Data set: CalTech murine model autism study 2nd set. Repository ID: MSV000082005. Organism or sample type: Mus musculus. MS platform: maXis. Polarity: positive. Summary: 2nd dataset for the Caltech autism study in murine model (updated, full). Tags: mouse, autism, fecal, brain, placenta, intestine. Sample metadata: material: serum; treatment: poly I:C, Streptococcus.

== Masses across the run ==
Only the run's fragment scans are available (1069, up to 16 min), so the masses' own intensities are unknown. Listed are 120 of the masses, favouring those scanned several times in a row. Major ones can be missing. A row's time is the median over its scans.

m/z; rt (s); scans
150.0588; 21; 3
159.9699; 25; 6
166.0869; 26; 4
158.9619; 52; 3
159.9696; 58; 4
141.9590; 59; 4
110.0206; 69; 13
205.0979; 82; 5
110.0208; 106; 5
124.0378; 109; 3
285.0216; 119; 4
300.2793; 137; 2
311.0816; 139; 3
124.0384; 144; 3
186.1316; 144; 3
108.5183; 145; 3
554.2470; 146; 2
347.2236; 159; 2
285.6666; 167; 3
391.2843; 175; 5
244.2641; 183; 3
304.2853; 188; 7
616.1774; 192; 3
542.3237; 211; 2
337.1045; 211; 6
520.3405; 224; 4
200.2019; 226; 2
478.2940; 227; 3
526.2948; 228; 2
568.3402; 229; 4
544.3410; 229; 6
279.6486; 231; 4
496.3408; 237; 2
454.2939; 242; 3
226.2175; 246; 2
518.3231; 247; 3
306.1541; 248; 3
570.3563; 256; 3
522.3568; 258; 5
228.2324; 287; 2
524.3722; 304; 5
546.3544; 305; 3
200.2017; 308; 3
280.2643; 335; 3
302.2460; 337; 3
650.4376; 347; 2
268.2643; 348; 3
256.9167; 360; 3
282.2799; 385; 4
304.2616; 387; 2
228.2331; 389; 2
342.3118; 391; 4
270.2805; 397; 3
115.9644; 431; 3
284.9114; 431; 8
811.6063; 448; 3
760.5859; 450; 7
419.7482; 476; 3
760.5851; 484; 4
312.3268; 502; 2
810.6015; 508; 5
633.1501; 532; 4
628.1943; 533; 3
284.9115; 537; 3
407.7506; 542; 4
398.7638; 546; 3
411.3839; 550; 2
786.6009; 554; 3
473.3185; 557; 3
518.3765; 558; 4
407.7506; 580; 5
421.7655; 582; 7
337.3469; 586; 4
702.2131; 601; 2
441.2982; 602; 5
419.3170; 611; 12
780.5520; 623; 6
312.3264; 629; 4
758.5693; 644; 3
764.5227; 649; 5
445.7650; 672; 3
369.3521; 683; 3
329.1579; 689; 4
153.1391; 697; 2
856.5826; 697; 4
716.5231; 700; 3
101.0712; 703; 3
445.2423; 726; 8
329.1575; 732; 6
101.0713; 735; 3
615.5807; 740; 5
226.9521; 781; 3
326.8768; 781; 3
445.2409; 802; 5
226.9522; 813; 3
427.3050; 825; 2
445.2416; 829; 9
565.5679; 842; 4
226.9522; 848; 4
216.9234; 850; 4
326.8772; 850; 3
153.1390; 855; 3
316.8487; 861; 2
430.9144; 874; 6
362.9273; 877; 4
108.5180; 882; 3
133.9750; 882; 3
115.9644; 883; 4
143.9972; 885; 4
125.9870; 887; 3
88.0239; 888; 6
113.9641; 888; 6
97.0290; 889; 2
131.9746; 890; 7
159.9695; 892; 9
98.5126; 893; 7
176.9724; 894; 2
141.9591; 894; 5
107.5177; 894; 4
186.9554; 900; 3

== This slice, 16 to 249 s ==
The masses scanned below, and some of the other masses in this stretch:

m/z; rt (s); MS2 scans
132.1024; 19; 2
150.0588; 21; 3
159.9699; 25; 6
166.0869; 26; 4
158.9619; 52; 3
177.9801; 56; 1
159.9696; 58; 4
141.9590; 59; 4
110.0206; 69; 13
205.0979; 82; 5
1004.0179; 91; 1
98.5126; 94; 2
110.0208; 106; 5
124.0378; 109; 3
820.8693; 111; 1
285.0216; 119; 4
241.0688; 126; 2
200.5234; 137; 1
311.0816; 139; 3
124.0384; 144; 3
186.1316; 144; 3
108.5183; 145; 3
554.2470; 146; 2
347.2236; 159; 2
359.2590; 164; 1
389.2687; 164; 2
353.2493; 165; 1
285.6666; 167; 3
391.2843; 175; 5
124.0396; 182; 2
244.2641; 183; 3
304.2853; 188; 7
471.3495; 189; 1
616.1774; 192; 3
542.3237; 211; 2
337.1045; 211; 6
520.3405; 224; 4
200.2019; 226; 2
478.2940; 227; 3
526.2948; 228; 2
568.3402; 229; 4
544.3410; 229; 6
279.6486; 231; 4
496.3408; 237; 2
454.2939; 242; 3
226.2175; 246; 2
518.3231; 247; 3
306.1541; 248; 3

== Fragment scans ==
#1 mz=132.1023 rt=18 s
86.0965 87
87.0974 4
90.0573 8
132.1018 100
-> Tentatively Leucine, CC(C)CC(N)C(=O)O or a related isomer (C6H13NO2, [M+H]+).
Annotated peaks: 86.0965 C5H12N+ loss of CH2O2; 132.1018 precursor

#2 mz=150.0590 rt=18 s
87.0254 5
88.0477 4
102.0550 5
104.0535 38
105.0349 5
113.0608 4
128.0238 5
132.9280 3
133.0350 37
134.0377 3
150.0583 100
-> Ion formula C5H12NO2S+; adduct and structure open. This scan alone may not settle the call.

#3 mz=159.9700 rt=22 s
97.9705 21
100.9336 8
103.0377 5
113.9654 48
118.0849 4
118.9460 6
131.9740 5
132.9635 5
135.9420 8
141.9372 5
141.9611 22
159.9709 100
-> Best ion formula, uncertain: C4H2NO4S+. This scan alone may not settle the call.
Annotated peaks: 97.9705 C3NOS+ loss of CH2O3; 113.9654 C3NO2S+ loss of CH2O2; 131.9740 C3H2NO3S+ loss of CO; 159.9709 precursor

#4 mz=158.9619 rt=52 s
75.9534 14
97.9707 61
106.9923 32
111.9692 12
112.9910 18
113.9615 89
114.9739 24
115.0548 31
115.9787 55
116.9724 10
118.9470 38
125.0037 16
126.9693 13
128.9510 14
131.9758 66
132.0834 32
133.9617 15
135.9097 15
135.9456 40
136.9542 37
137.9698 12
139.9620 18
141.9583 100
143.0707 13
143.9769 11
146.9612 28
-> Likely salt cluster ion.

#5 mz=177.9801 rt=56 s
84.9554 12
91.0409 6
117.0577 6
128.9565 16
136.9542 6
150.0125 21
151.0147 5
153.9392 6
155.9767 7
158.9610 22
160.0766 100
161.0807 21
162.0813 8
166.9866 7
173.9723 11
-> Best ion formula, uncertain: C4H4NO5S+. Another ion of the same compound would help confirm this. Much of the strong signal is not assigned to this ion.

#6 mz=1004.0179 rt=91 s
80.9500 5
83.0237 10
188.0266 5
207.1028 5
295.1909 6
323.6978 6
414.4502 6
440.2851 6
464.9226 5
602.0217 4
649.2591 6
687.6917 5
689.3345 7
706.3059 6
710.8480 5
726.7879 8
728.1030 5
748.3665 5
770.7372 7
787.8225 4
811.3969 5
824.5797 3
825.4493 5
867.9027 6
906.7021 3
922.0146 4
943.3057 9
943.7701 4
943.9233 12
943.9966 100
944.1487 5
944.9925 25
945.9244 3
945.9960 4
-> Losses from the precursor: C2H4O2 to 943.9966.

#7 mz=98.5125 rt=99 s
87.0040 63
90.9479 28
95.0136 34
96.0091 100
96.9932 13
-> No confident match or formula.

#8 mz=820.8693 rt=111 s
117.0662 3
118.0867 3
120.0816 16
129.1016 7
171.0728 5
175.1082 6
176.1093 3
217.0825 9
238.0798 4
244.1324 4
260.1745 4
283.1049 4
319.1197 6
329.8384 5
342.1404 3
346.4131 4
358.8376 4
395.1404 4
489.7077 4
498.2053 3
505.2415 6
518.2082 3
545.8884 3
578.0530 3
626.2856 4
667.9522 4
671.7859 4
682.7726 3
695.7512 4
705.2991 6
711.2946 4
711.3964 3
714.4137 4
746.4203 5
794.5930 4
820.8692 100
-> Not annotated.

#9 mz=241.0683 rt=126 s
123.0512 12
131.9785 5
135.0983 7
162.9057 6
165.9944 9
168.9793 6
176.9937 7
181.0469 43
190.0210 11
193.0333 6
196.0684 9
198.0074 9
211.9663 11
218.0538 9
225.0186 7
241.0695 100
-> Best ion formula, uncertain: C9H14NaO6+.

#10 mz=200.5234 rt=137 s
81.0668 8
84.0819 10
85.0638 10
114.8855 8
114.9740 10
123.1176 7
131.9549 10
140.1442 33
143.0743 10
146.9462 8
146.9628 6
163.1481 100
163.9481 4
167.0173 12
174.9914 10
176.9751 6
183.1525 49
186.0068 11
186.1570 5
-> Not annotated.

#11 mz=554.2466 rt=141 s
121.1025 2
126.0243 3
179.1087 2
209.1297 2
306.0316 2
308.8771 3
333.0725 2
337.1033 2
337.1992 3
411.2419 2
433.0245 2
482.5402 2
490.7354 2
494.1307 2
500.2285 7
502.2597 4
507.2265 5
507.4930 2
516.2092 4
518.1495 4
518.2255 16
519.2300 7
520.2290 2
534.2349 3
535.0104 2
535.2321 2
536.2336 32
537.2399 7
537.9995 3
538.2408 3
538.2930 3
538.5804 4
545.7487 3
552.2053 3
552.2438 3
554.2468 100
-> Losses from the precursor: H2O to 536.2336, 2 H2O to 518.2255.

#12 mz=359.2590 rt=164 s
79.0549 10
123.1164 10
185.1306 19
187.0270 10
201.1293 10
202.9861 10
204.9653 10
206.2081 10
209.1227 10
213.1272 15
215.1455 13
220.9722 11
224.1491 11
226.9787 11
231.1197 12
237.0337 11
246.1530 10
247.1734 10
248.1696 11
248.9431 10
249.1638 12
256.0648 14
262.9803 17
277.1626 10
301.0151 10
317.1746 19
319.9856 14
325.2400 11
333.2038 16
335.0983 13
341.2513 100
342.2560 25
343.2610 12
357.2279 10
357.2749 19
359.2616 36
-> Best ion formula, uncertain: C23H35O3+. Much of the strong signal is not assigned to this ion.

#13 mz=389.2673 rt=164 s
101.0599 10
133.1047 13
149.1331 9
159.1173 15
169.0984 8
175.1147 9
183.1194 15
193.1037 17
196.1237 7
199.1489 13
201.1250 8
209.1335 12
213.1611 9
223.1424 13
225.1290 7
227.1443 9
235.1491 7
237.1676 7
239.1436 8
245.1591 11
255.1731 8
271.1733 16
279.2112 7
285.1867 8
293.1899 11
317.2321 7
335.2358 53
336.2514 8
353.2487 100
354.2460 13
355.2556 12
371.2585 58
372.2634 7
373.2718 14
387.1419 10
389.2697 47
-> [M+H-H2O]+ of C24H38O5; probably 7-Ketodeoxycholic acid, CC(CCC(=O)O)C1CCC2C3C(=O)CC4CC(O)CCC4(C)C3CC(O)C12C or a near isomer. Likely class: Steroids and steroid derivatives.
Annotated peaks: 101.0599 C5H9O2+; 149.1331 C11H17+; 159.1173 C12H15+; 199.1489 C15H19+; 209.1335 C16H17+; 227.1443 C16H19O+; 255.1731 C18H23O+; 279.2112 C21H27+; 285.1867 C19H25O2+; 293.1899 C21H25O+; 335.2358 C24H31O+ loss of 3 H2O; 353.2487 C24H33O2+ loss of 2 H2O; 371.2585 C24H35O3+ loss of H2O; 389.2697 precursor
Structure candidates, most likely first: 7-Ketodeoxycholic acid, CC(CCC(=O)O)C1CCC2C3C(=O)CC4CC(O)CCC4(C)C3CC(O)C12C as [M+H-H2O]+ (33%); CC(CCC(=O)O)C1CCC2C3=CCC4CC(O)CCC4(C)C3=CC(O)C21C as [M+H]+ (4%); none of these (63%)

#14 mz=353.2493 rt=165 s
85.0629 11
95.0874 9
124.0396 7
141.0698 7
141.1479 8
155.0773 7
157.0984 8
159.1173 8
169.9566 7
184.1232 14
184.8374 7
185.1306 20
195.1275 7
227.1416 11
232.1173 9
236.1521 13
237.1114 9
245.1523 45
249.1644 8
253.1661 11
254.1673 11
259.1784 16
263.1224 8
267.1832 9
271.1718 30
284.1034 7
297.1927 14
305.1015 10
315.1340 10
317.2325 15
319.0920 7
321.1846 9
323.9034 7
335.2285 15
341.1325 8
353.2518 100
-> No annotation.

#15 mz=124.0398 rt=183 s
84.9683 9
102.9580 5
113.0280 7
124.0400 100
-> Best ion formula, uncertain: C6H6NO2+.

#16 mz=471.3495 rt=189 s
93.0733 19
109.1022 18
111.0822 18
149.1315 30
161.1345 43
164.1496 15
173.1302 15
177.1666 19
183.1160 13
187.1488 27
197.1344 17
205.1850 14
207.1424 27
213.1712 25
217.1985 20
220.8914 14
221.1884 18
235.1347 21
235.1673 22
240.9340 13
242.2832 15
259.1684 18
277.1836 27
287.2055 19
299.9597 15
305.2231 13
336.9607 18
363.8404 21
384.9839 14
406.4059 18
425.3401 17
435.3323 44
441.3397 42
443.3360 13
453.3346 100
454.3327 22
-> Ion formula C30H47O4+; adduct and structure open.

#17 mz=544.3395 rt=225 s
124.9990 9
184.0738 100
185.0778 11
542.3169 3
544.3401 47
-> C28H51NO7P+; most likely C28H50NO7P as [M+H]+. No structure assigned. Likely class: Glycerophospholipids.
Annotated peaks: 124.9990 C2H6O4P+; 184.0738 C5H15NO4P+; 544.3401 precursor

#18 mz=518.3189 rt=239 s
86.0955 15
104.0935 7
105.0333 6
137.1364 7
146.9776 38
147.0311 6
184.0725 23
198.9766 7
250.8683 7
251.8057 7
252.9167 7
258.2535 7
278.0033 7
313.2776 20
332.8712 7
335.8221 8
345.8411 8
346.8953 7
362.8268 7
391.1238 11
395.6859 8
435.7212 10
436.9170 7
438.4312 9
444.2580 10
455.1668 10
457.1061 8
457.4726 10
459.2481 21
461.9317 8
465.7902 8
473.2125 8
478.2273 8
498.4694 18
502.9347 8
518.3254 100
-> Best ion formula, uncertain: C24H50NNaO7P+. This scan alone may not settle the call.

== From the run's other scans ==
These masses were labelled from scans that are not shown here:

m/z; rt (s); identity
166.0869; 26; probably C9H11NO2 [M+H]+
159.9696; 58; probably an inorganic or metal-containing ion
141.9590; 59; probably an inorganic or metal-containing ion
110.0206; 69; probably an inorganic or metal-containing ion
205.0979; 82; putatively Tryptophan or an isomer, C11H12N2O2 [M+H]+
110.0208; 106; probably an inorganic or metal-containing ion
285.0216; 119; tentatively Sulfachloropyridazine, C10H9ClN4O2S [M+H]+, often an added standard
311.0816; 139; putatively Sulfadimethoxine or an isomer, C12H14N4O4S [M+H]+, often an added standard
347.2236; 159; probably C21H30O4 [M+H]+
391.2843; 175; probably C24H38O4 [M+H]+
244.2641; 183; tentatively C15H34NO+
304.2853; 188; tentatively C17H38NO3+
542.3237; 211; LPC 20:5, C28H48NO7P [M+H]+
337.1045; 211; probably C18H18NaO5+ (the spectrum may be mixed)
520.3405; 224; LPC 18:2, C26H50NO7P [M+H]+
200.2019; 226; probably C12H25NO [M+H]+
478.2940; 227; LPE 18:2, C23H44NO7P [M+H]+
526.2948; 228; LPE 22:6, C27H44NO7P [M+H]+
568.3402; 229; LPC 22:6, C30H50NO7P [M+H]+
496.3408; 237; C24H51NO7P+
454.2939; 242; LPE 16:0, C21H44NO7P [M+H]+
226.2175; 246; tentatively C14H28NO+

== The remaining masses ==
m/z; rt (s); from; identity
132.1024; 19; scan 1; tentatively Leucine or an isomer, C6H13NO2 [M+H]+
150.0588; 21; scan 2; probably C5H12NO2S+
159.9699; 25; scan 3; tentatively C4H2NO4S+
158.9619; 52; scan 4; probably a salt cluster ion
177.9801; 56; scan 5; tentatively C4H4NO5S+ (the spectrum may be mixed)
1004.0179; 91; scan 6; unknown
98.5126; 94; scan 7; unknown
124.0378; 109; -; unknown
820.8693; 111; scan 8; unknown
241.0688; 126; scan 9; tentatively C9H14NaO6+
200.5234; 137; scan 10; unknown
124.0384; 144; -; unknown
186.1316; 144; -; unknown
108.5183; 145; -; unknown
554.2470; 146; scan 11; unknown
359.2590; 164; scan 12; tentatively C23H35O3+ (the spectrum may be mixed)
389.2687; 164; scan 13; likely 7-Ketodeoxycholic acid or an isomer, C24H38O5 [M+H-H2O]+
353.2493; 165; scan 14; unknown
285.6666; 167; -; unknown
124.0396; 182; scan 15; tentatively C6H6NO2+
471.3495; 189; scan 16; probably C30H47O4+
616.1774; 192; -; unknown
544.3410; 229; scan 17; probably C28H50NO7P [M+H]+
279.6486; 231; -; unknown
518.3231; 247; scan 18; tentatively C24H50NNaO7P+
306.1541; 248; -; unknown